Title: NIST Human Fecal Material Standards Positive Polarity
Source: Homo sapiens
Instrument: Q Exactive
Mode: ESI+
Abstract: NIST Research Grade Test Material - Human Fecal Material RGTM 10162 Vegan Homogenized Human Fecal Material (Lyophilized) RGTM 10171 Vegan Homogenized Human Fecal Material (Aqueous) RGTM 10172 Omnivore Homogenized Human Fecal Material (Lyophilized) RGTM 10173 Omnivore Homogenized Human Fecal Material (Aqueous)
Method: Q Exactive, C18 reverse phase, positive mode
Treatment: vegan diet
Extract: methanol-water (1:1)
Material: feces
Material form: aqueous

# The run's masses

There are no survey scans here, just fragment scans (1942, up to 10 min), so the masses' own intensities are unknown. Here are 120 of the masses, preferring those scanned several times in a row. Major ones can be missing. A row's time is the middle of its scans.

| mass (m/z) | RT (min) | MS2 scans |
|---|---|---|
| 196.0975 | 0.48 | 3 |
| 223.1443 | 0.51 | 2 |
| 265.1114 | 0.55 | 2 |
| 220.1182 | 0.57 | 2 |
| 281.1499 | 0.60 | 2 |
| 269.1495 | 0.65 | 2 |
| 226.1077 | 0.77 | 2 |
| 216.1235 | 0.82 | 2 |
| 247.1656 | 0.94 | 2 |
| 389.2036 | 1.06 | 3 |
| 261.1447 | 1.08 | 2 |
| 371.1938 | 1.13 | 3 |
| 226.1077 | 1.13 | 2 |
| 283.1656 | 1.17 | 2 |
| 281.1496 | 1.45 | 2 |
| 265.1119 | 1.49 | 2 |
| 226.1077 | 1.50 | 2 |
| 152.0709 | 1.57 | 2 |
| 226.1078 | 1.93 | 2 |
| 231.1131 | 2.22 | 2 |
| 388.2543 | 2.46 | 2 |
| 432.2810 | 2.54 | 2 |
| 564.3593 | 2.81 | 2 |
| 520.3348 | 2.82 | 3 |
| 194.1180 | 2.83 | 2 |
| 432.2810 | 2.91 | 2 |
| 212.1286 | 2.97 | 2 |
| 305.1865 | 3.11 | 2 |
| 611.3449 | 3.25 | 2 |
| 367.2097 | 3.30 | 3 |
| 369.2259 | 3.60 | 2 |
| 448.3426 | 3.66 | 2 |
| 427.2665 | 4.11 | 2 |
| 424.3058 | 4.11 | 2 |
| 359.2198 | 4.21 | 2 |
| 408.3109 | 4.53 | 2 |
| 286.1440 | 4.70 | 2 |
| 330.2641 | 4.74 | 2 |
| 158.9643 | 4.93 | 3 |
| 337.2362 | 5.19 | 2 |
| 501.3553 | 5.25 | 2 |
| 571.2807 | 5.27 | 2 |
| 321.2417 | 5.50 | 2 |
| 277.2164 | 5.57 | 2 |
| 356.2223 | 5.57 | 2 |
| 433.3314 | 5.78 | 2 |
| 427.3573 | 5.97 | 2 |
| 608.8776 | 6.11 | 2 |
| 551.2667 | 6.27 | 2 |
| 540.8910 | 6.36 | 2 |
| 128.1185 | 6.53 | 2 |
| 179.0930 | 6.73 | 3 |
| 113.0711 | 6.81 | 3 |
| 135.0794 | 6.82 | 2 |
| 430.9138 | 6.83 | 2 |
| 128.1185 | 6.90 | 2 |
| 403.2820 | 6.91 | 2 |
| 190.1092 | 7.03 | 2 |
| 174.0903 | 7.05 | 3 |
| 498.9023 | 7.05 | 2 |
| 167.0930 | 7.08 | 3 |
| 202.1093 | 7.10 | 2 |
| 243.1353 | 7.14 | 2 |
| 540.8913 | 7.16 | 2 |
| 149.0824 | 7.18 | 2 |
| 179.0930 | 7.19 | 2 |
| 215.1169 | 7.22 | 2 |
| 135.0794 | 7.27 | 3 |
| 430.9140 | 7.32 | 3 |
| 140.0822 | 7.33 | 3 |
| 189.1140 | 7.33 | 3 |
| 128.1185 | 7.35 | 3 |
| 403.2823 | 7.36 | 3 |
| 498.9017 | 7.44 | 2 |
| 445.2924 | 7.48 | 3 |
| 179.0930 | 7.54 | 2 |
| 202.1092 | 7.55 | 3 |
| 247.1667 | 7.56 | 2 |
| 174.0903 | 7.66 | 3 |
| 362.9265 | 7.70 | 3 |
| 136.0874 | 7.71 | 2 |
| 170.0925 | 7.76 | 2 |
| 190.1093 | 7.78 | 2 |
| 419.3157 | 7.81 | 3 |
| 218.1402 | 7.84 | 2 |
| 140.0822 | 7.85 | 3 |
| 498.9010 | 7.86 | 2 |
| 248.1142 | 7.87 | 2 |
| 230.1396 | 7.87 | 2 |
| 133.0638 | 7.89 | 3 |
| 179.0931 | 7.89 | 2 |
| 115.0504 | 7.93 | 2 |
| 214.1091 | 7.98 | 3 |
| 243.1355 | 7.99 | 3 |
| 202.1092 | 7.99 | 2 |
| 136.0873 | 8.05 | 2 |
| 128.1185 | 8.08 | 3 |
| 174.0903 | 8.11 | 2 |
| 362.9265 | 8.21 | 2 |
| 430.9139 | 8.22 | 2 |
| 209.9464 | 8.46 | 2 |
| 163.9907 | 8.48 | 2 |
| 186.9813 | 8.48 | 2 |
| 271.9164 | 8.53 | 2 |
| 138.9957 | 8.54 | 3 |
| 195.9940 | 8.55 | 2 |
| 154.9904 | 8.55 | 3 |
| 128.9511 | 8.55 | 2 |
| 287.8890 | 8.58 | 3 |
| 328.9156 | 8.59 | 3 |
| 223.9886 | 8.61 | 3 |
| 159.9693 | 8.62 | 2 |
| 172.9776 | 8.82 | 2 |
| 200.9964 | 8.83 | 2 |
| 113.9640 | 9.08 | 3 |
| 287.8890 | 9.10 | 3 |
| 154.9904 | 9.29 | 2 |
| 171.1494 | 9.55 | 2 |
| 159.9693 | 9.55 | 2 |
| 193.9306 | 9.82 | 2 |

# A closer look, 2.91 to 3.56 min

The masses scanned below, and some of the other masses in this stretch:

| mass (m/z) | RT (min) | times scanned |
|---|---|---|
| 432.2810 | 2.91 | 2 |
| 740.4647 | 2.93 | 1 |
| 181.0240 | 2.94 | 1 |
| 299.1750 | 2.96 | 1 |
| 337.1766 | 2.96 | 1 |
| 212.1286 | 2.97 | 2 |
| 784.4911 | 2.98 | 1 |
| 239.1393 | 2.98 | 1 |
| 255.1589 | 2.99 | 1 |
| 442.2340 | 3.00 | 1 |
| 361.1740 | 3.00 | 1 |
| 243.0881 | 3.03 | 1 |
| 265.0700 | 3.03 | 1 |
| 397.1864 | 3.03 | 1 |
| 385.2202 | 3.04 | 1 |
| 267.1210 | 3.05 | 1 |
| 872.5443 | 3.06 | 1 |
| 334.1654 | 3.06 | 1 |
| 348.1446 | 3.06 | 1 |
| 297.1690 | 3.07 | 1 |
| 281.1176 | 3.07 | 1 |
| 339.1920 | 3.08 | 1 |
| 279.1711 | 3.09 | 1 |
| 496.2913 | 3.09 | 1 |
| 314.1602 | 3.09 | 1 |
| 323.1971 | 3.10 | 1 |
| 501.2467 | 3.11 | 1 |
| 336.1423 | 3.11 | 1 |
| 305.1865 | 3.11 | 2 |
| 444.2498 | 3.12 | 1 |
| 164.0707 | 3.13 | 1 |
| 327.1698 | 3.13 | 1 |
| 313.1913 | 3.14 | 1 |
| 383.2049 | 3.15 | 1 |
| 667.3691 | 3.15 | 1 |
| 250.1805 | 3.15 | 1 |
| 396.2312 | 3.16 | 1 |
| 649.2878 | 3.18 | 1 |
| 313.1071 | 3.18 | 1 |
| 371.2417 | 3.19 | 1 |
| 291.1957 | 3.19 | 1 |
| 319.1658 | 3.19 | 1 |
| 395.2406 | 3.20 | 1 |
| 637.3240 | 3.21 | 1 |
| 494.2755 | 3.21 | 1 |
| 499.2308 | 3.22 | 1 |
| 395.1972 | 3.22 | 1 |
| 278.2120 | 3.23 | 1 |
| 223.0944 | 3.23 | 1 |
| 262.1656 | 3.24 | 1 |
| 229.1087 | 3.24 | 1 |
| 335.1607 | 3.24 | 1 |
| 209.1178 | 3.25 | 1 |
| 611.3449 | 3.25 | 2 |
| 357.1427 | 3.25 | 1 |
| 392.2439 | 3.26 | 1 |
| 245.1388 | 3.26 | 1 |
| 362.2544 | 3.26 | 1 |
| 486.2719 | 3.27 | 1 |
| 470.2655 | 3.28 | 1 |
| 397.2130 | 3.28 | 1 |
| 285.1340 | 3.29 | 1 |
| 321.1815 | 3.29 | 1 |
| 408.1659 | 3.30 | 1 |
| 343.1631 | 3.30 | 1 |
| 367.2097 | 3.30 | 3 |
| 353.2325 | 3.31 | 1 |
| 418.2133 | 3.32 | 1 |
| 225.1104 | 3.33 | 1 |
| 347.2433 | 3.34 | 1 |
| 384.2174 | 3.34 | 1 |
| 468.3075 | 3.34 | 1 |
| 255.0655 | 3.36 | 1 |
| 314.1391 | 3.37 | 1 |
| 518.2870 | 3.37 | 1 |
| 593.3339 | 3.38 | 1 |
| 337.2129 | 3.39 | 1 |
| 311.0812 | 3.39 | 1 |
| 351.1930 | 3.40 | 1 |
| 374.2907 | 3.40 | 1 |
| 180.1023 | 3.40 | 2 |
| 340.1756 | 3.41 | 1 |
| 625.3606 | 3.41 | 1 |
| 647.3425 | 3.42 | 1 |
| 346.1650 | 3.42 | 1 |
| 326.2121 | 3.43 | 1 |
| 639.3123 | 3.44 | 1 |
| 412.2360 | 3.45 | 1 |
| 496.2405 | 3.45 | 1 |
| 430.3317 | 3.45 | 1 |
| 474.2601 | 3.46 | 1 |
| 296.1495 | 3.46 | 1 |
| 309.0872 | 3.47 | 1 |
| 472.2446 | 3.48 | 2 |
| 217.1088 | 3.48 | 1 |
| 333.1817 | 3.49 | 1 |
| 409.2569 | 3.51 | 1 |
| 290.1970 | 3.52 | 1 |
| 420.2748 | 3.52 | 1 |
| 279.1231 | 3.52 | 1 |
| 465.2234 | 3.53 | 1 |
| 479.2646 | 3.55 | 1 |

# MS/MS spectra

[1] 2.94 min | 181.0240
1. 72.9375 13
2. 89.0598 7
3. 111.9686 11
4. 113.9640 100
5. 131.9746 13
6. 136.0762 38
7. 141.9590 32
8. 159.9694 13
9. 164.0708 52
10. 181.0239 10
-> Likely inorganic or metal-containing ion.

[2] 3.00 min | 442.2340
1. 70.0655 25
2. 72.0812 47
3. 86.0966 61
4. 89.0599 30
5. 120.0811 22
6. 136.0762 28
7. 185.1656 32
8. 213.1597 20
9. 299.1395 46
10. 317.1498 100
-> Best ion formula, uncertain: C24H32N3O5+.
Peak assignments:
  317.1498 C17H21N2O4+
  299.1395 C17H19N2O3+
  213.1597 C11H21N2O2+
  185.1656 C10H21N2O+
  136.0762 C8H10NO+
  120.0811 C8H10N+
  86.0966 C5H12N+
  72.0812 C4H10N+
  70.0655 C4H8N+

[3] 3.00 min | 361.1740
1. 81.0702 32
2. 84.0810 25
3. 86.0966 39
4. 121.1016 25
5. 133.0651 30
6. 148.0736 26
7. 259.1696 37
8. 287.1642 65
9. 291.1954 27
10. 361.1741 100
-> Best ion formula, uncertain: C17H26N2NaO5+. Another ion of the same compound would help confirm this.
Peak assignments:
  361.1741 precursor
  148.0736 C7H11NNaO+
  133.0651 C9H9O+
  121.1016 C9H13+
  86.0966 C5H12N+
  84.0810 C5H10N+
  81.0702 C6H9+

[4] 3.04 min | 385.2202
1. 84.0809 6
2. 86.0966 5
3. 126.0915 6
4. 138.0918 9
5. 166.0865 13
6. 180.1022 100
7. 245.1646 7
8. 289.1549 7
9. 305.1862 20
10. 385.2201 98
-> Best ion formula, uncertain: C18H34NaO7+. Another ion of the same compound would help confirm this. Much of the strong signal is not assigned to this ion.

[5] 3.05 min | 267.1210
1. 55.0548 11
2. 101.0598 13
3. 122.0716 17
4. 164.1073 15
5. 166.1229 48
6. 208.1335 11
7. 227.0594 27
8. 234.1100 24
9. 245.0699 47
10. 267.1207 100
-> Composition C12H20NaO5+; not identified further. Another ion of the same compound would help confirm this.

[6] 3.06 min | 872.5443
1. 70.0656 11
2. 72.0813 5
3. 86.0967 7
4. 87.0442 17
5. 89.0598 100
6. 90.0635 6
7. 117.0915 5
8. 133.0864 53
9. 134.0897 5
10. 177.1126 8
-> Likely OCCOCCOCCOCCOCCOCCOCCOCCOCCOCCOCCOCCOCCOCCOCCOCCOCCOCCOCCO (C38H78O20, [M+NH4]+). Likely class: Organooxygen compounds.
Candidates for C38H78O20 [M+NH4]+, with the chance of each:
  OCCOCCOCCOCCOCCOCCOCCOCCOCCOCCOCCOCCOCCOCCOCCOCCOCCOCCOCCO, p=0.70
  other, p=0.30
Peak assignments:
  177.1126 C8H17O4+ (*CCOCCOCCOCCO)
  133.0864 C6H13O3+ (*CCOCCOCCO)
  117.0915 C6H13O2+
  89.0598 C4H9O2+ (*CCOCCO)
  87.0442 C4H7O2+

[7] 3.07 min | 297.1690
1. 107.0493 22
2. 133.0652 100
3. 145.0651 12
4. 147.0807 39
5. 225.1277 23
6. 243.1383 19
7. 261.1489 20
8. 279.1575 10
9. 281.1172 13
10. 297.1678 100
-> Ranked ion formulas (unconfirmed): C16H25O5+ 0.77. If right, neutral C16H24O5, [M+H]+. Assuming C16H25O5+: assigned ions: 261.1489 C16H21O3+, 243.1383 C16H19O2+, 225.1277 C16H17O+, 147.0807 C10H11O+, 145.0651 C10H9O+, 133.0652 C9H9O+, 107.0493 C7H7O+. Neutral losses: 2 H2O to 261.1489, 3 H2O to 243.1383.

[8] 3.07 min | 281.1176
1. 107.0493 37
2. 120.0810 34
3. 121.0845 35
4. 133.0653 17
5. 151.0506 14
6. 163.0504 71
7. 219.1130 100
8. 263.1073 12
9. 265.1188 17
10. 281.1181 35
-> Neutral losses: H2O to 263.1073. Fragments with one fitting formula: 120.0810 C8H10N+, 107.0493 C7H7O+. Commonly read as 120.0810 (phenylalanine immonium), though other structures fit.

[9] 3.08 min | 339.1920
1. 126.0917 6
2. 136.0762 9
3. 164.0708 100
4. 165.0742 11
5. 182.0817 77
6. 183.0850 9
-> Ranked ion formulas (unconfirmed): C17H27N2O5+ 0.81. If right, neutral C17H26N2O5, [M+H]+. Assuming C17H27N2O5+: fragment formulas: 182.0817 C9H12NO3+, 164.0708 C9H10NO2+, 136.0762 C8H10NO+, 126.0917 C7H12NO+.

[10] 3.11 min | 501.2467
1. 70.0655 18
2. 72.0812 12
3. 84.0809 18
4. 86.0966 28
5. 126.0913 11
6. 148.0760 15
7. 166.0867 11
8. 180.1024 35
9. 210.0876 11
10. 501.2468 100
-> Fragments with one fitting formula: 166.0867 C9H12NO2+, 126.0913 C7H12NO+, 86.0966 C5H12N+, 84.0809 C5H10N+, 72.0812 C4H10N+, 70.0655 C4H8N+. Commonly read as 86.0966 (leucine or isoleucine immonium), 84.0809 (lysine or pipecolate immonium), 70.0655 (proline immonium), though other structures fit.

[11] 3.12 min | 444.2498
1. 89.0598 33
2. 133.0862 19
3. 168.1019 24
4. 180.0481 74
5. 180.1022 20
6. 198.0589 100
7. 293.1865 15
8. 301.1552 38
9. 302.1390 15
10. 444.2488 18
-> Fragments with one fitting formula: 133.0862 C6H13O3+, 89.0598 C4H9O2+. Commonly read as 133.0862 (polyethylene glycol unit), 89.0598 (polyethylene glycol unit), though other structures fit.

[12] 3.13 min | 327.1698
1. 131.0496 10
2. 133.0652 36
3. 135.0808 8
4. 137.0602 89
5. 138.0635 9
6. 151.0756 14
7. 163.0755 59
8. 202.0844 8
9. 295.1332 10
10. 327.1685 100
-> Ranked ion formulas (unconfirmed): C19H23N2O3+ 0.14. Fragments with one fitting formula: 137.0602 C8H9O2+, 135.0808 C9H11O+.

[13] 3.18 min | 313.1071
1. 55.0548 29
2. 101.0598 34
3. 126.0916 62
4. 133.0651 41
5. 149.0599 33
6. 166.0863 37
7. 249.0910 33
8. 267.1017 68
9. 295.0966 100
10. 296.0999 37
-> C18H17O5+; most likely C18H16O5 as [M+H]+. No structure assigned.
Peak assignments:
  295.0966 C18H15O4+ (H2O lost)
  267.1017 C17H15O3+ (CH2O2 lost)
  249.0910 C17H13O2+ (CH2O2 + H2O lost)
  149.0599 C9H9O2+
  133.0651 C9H9O+
  101.0598 C5H9O2+
  55.0548 C4H7+

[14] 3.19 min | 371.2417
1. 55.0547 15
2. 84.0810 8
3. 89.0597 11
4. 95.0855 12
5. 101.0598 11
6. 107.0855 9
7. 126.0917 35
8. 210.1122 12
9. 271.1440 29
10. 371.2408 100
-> Fragments with one fitting formula: 126.0917 C7H12NO+, 107.0855 C8H11+, 101.0598 C5H9O2+, 95.0855 C7H11+, 89.0597 C4H9O2+, 84.0810 C5H10N+, 55.0547 C4H7+. Commonly read as 89.0597 (polyethylene glycol unit), 84.0810 (lysine or pipecolate immonium), though other structures fit.

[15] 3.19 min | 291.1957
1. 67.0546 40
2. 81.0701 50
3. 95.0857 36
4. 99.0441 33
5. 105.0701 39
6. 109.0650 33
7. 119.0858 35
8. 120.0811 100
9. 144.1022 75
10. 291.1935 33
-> Fragments with one fitting formula: 119.0858 C9H11+, 109.0650 C7H9O+, 105.0701 C8H9+, 99.0441 C5H7O2+, 95.0857 C7H11+, 81.0701 C6H9+, 67.0546 C5H7+.

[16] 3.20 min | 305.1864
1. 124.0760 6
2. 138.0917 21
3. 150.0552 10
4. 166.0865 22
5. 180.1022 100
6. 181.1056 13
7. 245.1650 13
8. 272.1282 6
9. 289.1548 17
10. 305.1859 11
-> C17H25N2O3+; most likely C17H24N2O3 as [M+H]+. No structure assigned.
Peak assignments:
  305.1859 precursor
  289.1548 C16H21N2O3+ (CH4 lost)
  245.1650 C15H21N2O+ (C2H4O2 lost)
  180.1022 C10H14NO2+
  166.0865 C9H12NO2+
  150.0552 C8H8NO2+
  138.0917 C8H12NO+
  124.0760 C7H10NO+

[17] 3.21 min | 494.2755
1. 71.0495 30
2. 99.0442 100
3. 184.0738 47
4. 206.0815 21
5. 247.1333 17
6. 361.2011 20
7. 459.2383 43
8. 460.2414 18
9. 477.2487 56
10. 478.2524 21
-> Ranked ion formulas (unconfirmed): C26H40NO8+ 0.86. Assuming C26H40NO8+: assigned ions: 477.2487 C26H37O8+, 459.2383 C26H35O7+, 361.2011 C21H29O5+, 247.1333 C15H19O3+, 206.0815 C11H12NO3+, 99.0442 C5H7O2+, 71.0495 C4H7O+. Neutral losses: NH3 to 477.2487, H2O + NH3 to 459.2383.

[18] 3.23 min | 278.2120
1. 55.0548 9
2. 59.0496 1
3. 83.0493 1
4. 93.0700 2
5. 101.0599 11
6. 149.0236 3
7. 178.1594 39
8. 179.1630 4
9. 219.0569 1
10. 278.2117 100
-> Composition C17H28NO2+; not identified further.
Peak assignments:
  278.2117 precursor
  178.1594 C12H20N+
  101.0599 C5H9O2+
  55.0548 C4H7+

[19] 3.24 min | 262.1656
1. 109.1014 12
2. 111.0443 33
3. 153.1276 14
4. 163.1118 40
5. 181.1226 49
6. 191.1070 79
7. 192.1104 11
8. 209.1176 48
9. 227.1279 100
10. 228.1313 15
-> C12H24NO5+; most likely C12H20O5 as [M+NH4]+. No structure assigned.
Peak assignments:
  227.1279 C12H19O4+ (H2O + NH3 lost)
  209.1176 C12H17O3+ (2 H2O + NH3 lost)
  191.1070 C12H15O2+
  181.1226 C11H17O2+
  163.1118 C11H15O+
  153.1276 C10H17O+
  111.0443 C6H7O2+
  109.1014 C8H13+

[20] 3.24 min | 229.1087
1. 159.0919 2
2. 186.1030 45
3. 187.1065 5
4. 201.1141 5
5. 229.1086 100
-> C12H13N4O+; most likely C12H12N4O as [M+H]+. No structure assigned.
Candidates for C12H12N4O [M+H]+, with the chance of each:
  CC1(C)CC2(C)OC(=N)C1(C#N)C2(C#N)C#N, p=0.39
  other, p=0.61
Peak assignments:
  229.1086 precursor
  201.1141 C11H13N4+ (CO lost)
  186.1030 C11H12N3+ (HNCO lost)

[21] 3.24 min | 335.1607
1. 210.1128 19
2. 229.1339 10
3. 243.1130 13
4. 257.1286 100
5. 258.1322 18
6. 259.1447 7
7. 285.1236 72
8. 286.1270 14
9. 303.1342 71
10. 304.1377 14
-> C17H23N2O5+; most likely C17H22N2O5 as [M+H]+. No structure assigned.
Peak assignments:
  303.1342 C16H19N2O4+ (CH4O lost)
  285.1236 C16H17N2O3+
  259.1447 C15H19N2O2+ (C2H4O3 lost)
  257.1286 C15H17N2O2+ (C2H6O3 lost)
  243.1130 C14H15N2O2+ (C3H8O3 lost)
  229.1339 C14H17N2O+
  210.1128 C11H16NO3+

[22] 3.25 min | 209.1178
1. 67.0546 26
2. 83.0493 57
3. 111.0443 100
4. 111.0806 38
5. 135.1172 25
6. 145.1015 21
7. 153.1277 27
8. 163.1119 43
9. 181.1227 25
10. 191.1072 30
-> Comes out with scan 19, and together they fit one molecule, C12H20O5, as [M+NH4]+ there and [M+H-2H2O]+ here. So this ion is probably C12H17O3+.
Peak assignments:
  191.1072 C12H15O2+ (H2O lost)
  181.1227 C11H17O2+ (CO lost)
  163.1119 C11H15O+ (CH2O2 lost)
  153.1277 C10H17O+ (C2O2 lost)
  145.1015 C11H13+ (CH2O2 + H2O lost)
  135.1172 C10H15+ (C2H2O3 lost)
  111.0806 C7H11O+ (C5H6O2 lost)
  111.0443 C6H7O2+ (C6H10O lost)
  83.0493 C5H7O+
  67.0546 C5H7+

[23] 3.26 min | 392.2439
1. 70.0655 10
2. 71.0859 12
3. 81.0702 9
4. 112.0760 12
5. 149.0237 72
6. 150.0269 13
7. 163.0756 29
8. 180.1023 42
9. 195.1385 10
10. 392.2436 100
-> Composition C22H34NO5+; not identified further.
Peak assignments:
  392.2436 precursor
  195.1385 C12H19O2+
  180.1023 C10H14NO2+
  163.0756 C10H11O2+
  149.0237 C8H5O3+
  112.0760 C6H10NO+
  81.0702 C6H9+
  71.0859 C5H11+
  70.0655 C4H8N+

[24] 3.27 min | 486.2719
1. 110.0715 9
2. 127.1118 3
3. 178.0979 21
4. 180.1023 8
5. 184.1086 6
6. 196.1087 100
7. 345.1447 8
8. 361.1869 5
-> Ranked ion formulas (unconfirmed): C25H36N5O5+ 0.35. Fragments with one fitting formula: 110.0715 C5H8N3+.

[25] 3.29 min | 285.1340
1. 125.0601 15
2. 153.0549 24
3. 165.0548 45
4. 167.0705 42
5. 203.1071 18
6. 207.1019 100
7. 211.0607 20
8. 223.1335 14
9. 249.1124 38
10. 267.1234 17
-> C14H21O6+; most likely C14H20O6 as [M+H]+. No structure assigned.
Candidates for C14H20O6 [M+H]+, with the chance of each:
  Cc1c(CCCC(C)O)oc(CCC(=O)O)c1C(=O)O, p=0.21
  other, p=0.79
Peak assignments:
  267.1234 C14H19O5+ (H2O lost)
  249.1124 C14H17O4+ (2 H2O lost)
  223.1335 C13H19O3+ (CH2O3 lost)
  211.0607 C10H11O5+ (C4H10O lost)
  207.1019 C12H15O3+ (C2H6O3 lost)
  203.1071 C13H15O2+
  167.0705 C9H11O3+
  165.0548 C9H9O3+
  153.0549 C8H9O3+
  125.0601 C7H9O2+

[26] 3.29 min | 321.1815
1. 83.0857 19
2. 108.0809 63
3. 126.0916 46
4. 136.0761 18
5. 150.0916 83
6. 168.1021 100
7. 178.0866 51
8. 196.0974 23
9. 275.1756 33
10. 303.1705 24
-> Composition C17H25N2O4+; not identified further.
Peak assignments:
  303.1705 C17H23N2O3+ (H2O lost)
  275.1756 C16H23N2O2+ (CH2O2 lost)
  196.0974 C10H14NO3+
  178.0866 C10H12NO2+
  168.1021 C9H14NO2+
  150.0916 C9H12NO+
  136.0761 C8H10NO+
  126.0916 C7H12NO+
  108.0809 C7H10N+
  83.0857 C6H11+

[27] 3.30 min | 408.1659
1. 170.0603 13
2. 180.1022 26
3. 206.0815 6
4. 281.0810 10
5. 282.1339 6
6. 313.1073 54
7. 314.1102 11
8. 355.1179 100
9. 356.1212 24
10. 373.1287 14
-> Composition C20H26NO8+; not identified further.
Peak assignments:
  373.1287 C20H21O7+ (H2O + NH3 lost)
  355.1179 C20H19O6+ (2 H2O + NH3 lost)
  313.1073 C18H17O5+
  282.1339 C14H20NO5+
  281.0810 C17H13O4+
  206.0815 C11H12NO3+
  180.1022 C10H14NO2+
  170.0603 C11H8NO+

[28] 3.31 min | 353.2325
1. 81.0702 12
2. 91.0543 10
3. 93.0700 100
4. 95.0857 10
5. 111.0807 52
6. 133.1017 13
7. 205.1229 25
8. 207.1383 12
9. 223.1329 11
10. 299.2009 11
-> Composition C20H33O5+; not identified further.
Peak assignments:
  299.2009 C20H27O2+ (3 H2O lost)
  223.1329 C13H19O3+
  207.1383 C13H19O2+
  205.1229 C13H17O2+
  133.1017 C10H13+
  111.0807 C7H11O+
  95.0857 C7H11+
  93.0700 C7H9+
  91.0543 C7H7+
  81.0702 C6H9+

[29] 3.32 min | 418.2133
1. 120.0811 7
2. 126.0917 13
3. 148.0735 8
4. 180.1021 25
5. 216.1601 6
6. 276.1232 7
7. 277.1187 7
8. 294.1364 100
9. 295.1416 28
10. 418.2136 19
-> Fragments with one fitting formula: 126.0917 C7H12NO+, 120.0811 C8H10N+.

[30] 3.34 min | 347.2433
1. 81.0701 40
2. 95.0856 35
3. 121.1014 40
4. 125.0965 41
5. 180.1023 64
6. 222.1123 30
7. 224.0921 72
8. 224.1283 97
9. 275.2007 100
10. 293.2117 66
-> C18H35O6+; most likely C18H34O6 as [M+H]+. No structure assigned.
Peak assignments:
  293.2117 C18H29O3+ (3 H2O lost)
  275.2007 C18H27O2+
  125.0965 C8H13O+
  121.1014 C9H13+
  95.0856 C7H11+
  81.0701 C6H9+

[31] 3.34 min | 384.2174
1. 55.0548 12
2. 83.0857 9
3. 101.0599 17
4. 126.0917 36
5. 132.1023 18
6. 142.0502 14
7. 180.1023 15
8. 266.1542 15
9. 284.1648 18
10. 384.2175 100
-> Best ion formula, uncertain: C23H30NO4+.
Peak assignments:
  384.2175 precursor
  284.1648 C18H22NO2+
  266.1542 C18H20NO+
  180.1023 C10H14NO2+
  142.0502 C6H8NO3+
  132.1023 C6H14NO2+
  126.0917 C7H12NO+
  101.0599 C5H9O2+
  83.0857 C6H11+
  55.0548 C4H7+

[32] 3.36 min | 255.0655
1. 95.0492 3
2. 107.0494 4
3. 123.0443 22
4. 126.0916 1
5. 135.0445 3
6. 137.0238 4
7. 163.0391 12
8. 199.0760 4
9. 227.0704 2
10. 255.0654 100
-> Composition C15H11O4+; not identified further.
Peak assignments:
  255.0654 precursor
  227.0704 C14H11O3+ (CO lost)
  199.0760 C13H11O2+ (C2O2 lost)
  163.0391 C9H7O3+ (C6H4O lost)
  137.0238 C7H5O3+
  135.0445 C8H7O2+
  123.0443 C7H7O2+
  107.0494 C7H7O+

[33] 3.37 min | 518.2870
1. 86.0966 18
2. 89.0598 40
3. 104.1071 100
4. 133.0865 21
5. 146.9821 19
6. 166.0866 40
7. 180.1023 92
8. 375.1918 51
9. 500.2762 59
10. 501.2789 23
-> Ranked ion formulas (unconfirmed): C27H40N3O7+ 0.64. If right, neutral C27H39N3O7, [M+H]+. Assuming C27H40N3O7+: fragment formulas: 500.2762 C27H38N3O6+, 375.1918 C20H27N2O5+, 180.1023 C10H14NO2+, 166.0866 C9H12NO2+, 104.1071 C5H14NO+, 86.0966 C5H12N+. Neutral losses: H2O to 500.2762.

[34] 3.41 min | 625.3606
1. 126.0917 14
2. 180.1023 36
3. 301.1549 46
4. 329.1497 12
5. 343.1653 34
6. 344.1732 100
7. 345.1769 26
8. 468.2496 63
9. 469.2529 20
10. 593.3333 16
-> C34H49N4O7+; most likely C34H48N4O7 as [M+H]+. No structure assigned.
Peak assignments:
  593.3333 C33H45N4O6+ (CH4O lost)
  468.2496 C26H34N3O5+
  344.1732 C19H24N2O4+•
  343.1653 C19H23N2O4+
  329.1497 C18H21N2O4+
  301.1549 C17H21N2O3+
  180.1023 C10H14NO2+
  126.0917 C7H12NO+

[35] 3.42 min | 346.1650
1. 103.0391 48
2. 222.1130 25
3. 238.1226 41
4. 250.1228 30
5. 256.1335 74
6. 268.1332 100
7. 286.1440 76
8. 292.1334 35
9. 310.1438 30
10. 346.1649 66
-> C19H24NO5+; most likely C19H23NO5 as [M+H]+. No structure assigned.
Peak assignments:
  346.1649 precursor
  310.1438 C19H20NO3+ (2 H2O lost)
  292.1334 C19H18NO2+ (3 H2O lost)
  286.1440 C17H20NO3+ (C2H4O2 lost)
  268.1332 C17H18NO2+ (C2H6O3 lost)
  256.1335 C16H18NO2+ (C3H6O3 lost)
  250.1228 C17H16NO+
  238.1226 C16H16NO+
  222.1130 C12H16NO3+
  103.0391 C4H7O3+

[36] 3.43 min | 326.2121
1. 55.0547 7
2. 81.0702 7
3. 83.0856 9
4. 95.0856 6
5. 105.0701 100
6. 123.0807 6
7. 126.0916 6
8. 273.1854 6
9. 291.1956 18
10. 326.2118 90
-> Best ion formula, uncertain: C21H28NO2+.
Peak assignments:
  326.2118 precursor
  273.1854 C18H25O2+ (C3H3N lost)
  126.0916 C7H12NO+
  123.0807 C8H11O+
  105.0701 C8H9+
  95.0856 C7H11+
  83.0856 C6H11+
  81.0702 C6H9+
  55.0547 C4H7+

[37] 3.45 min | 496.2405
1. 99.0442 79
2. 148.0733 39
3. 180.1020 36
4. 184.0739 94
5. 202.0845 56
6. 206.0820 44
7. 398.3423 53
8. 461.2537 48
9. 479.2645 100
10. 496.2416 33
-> Fragments with one fitting formula: 99.0442 C5H7O2+.

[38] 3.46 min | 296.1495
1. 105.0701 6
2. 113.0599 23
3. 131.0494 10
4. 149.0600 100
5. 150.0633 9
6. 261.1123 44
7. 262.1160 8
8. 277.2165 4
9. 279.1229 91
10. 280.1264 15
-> Composition C15H22NO5+; not identified further.
Peak assignments:
  279.1229 C15H19O5+ (NH3 lost)
  261.1123 C15H17O4+ (H2O + NH3 lost)
  149.0600 C9H9O2+
  131.0494 C9H7O+
  113.0599 C6H9O2+
  105.0701 C8H9+

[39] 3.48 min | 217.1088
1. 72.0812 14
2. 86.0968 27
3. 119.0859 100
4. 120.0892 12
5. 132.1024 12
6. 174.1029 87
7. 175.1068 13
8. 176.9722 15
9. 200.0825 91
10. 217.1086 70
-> C11H13N4O+; most likely C11H12N4O as [M+H]+. No structure assigned.
Peak assignments:
  217.1086 precursor
  200.0825 C11H10N3O+ (NH3 lost)
  174.1029 C10H12N3+ (HNCO lost)
  119.0859 C9H11+ (C2H2N4O lost)

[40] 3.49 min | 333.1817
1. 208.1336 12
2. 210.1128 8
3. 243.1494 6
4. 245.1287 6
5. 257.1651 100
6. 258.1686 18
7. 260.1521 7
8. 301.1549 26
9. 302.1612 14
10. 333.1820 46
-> C18H25N2O4+; most likely C18H24N2O4 as [M+H]+. No structure assigned.
Peak assignments:
  333.1820 precursor
  301.1549 C17H21N2O3+ (CH4O lost)
  257.1651 C16H21N2O+ (C2H4O3 lost)
  245.1287 C14H17N2O2+ (C4H8O2 lost)
  243.1494 C15H19N2O+ (C3H6O3 lost)
  210.1128 C11H16NO3+
  208.1336 C12H18NO2+

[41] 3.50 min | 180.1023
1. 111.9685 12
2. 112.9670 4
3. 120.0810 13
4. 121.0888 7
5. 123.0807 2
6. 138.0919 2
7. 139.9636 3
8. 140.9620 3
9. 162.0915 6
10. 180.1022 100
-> Composition C10H14NO2+; not identified further.
Peak assignments:
  180.1022 precursor
  162.0915 C10H12NO+ (H2O lost)
  138.0919 C8H12NO+ (C2H2O lost)
  123.0807 C8H11O+ (C2H3NO lost)
  121.0888 C8H11N+•
  120.0810 C8H10N+ (C2H4O2 lost)

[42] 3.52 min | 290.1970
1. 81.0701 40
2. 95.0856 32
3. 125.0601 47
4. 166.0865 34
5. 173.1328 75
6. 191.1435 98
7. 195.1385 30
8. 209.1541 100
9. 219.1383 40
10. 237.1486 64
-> C14H28NO5+; most likely C14H24O5 as [M+NH4]+. No structure assigned.
Peak assignments:
  237.1486 C14H21O3+ (2 H2O + NH3 lost)
  219.1383 C14H19O2+
  209.1541 C13H21O2+
  195.1385 C12H19O2+
  191.1435 C13H19O+
  173.1328 C13H17+
  125.0601 C7H9O2+
  95.0856 C7H11+
  81.0701 C6H9+

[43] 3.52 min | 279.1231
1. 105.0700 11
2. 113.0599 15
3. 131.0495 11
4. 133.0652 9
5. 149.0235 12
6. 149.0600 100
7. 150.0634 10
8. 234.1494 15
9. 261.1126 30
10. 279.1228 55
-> Composition C15H19O5+; not identified further.
Peak assignments:
  279.1228 precursor
  261.1126 C15H17O4+ (H2O lost)
  149.0600 C9H9O2+
  149.0235 C8H5O3+
  133.0652 C9H9O+
  131.0495 C9H7O+
  113.0599 C6H9O2+
  105.0700 C8H9+

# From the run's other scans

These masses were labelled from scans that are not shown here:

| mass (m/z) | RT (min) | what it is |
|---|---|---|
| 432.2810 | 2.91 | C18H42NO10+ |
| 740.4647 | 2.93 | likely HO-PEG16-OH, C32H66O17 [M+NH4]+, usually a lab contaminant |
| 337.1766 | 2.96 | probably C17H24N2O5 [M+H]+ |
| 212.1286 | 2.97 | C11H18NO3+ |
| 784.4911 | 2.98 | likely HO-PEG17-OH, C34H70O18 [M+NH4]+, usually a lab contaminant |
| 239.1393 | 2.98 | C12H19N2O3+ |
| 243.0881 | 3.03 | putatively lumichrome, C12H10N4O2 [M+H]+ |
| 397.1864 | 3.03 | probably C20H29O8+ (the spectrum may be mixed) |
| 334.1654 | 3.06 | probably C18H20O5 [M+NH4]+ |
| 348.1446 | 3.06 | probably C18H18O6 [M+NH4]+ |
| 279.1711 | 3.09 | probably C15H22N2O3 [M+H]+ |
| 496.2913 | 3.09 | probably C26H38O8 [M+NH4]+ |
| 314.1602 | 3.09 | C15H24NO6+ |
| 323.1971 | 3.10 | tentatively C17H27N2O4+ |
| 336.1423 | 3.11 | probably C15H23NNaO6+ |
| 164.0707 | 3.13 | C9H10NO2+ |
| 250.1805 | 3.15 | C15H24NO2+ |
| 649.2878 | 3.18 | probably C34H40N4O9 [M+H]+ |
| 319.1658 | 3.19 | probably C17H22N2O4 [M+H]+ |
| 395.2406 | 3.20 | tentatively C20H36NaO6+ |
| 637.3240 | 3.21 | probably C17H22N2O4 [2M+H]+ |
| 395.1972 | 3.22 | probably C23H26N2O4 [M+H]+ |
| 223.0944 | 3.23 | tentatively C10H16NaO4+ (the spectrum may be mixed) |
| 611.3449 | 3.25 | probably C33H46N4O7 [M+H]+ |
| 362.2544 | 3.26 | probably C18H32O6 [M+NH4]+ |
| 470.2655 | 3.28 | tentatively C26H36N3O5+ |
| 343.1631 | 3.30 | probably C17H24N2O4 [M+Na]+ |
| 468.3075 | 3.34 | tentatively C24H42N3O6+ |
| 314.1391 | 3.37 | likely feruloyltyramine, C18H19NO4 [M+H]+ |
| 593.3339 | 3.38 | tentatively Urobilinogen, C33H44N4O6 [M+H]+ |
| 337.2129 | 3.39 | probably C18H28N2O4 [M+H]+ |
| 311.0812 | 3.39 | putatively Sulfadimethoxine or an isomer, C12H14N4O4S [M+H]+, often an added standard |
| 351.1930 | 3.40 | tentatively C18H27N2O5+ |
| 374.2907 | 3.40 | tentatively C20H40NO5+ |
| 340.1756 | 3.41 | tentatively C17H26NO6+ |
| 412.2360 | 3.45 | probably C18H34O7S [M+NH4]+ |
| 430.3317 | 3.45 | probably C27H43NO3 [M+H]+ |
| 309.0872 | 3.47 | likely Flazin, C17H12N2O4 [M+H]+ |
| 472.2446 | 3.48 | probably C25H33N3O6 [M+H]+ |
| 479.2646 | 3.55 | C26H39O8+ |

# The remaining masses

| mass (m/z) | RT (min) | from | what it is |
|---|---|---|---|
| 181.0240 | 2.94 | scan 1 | probably an inorganic or metal-containing ion |
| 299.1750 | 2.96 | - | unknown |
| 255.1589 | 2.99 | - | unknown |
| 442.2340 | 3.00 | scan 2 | tentatively C24H32N3O5+ |
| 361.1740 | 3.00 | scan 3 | tentatively C17H26N2NaO5+ |
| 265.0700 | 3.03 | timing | probably [M+Na]+ of the molecule that gives 243.0881 (putatively lumichrome) |
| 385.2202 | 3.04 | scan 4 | tentatively C18H34NaO7+ (the spectrum may be mixed) |
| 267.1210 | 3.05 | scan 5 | probably C12H20NaO5+ |
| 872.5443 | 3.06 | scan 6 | likely OCCOCCOCCOCCOCCOCCOCCOCCOCCOCCOCCOCCOCCOCCOCCOCCOCCOCCOCCO, C38H78O20 [M+NH4]+, usually a lab contaminant |
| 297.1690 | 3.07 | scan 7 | unknown |
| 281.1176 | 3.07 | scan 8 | unknown |
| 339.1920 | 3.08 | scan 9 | unknown |
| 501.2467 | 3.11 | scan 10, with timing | probably [M+Na]+ of the molecule that gives 496.2913 (C26H38O8) |
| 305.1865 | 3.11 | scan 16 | probably C17H24N2O3 [M+H]+ |
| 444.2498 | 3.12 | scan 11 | unknown |
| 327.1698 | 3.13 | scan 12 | unknown |
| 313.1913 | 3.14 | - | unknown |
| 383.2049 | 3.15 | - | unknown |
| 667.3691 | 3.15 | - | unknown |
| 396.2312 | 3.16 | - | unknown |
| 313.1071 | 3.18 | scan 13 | probably C18H16O5 [M+H]+ |
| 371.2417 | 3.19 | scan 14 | unknown |
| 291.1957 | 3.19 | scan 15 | unknown |
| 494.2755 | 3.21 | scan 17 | unknown |
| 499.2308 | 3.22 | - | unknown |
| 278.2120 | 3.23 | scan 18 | C17H28NO2+ |
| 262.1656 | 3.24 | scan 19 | probably C12H20O5 [M+NH4]+ |
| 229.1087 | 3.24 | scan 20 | probably C12H12N4O [M+H]+ |
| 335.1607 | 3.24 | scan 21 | probably C17H22N2O5 [M+H]+ |
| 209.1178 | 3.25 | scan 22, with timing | probably [M+H-2H2O]+ of the molecule that gives 262.1656 (C12H20O5) |
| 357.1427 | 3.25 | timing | probably [M+Na]+ of the molecule that gives 335.1607 (C17H22N2O5) |
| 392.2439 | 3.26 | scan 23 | C22H34NO5+ |
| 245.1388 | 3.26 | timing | probably [M+H]+ of the molecule that gives 262.1656 (C12H20O5) |
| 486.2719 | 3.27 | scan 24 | unknown |
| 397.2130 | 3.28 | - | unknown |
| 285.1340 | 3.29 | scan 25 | probably C14H20O6 [M+H]+ |
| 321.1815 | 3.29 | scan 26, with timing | probably [M+H]+ of the molecule that gives 343.1631 (C17H24N2O4) |
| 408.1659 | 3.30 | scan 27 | C20H26NO8+ |
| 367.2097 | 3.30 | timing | probably [M+Na]+ of the molecule that gives 362.2544 (C18H32O6) |
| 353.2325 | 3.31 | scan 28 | C20H33O5+ |
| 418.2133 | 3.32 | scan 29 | unknown |
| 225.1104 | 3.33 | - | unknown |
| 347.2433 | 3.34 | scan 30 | probably C18H34O6 [M+H]+ |
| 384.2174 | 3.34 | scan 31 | tentatively C23H30NO4+ |
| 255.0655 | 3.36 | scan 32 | C15H11O4+ |
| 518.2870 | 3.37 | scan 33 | unknown |
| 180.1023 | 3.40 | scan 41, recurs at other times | C10H14NO2+ (perhaps background, or a peak's tail) |
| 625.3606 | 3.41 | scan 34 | probably C34H48N4O7 [M+H]+ |
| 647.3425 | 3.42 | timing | probably [M+Na]+ of the molecule that gives 625.3606 (C34H48N4O7) |
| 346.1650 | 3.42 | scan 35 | probably C19H23NO5 [M+H]+ |
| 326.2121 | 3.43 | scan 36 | tentatively C21H28NO2+ |
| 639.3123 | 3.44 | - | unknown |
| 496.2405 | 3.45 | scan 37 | unknown |
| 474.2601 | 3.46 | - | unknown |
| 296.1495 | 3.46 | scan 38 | C15H22NO5+ |
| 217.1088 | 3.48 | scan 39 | probably C11H12N4O [M+H]+ |
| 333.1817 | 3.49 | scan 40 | probably C18H24N2O4 [M+H]+ |
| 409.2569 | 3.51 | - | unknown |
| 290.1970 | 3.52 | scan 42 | probably C14H24O5 [M+NH4]+ |
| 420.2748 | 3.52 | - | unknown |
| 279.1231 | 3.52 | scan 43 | C15H19O5+ |
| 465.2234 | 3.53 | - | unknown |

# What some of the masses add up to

- At 3.03 min, 2 masses probably come from one molecule, putatively lumichrome (C12H10N4O2): 243.0881 [M+H]+ and 265.0700 [M+Na]+.
- At 3.09 min, 2 masses probably come from one molecule, C26H38O8: 496.2913 [M+NH4]+ and 501.2467 [M+Na]+.
- At 3.24 min, 3 masses probably come from one molecule, C12H20O5: 262.1656 [M+NH4]+, 245.1388 [M+H]+ and 209.1178 [M+H-2H2O]+.
- At 3.24 min, 2 masses probably come from one molecule, C17H22N2O5: 335.1607 [M+H]+ and 357.1427 [M+Na]+.
- At 3.26 min, 2 masses probably come from one molecule, C18H32O6: 362.2544 [M+NH4]+ and 367.2097 [M+Na]+.
- At 3.30 min, 2 masses probably come from one molecule, C17H24N2O4: 343.1631 [M+Na]+ and 321.1815 [M+H]+.
- At 3.41 min, 2 masses probably come from one molecule, C34H48N4O7: 625.3606 [M+H]+ and 647.3425 [M+Na]+.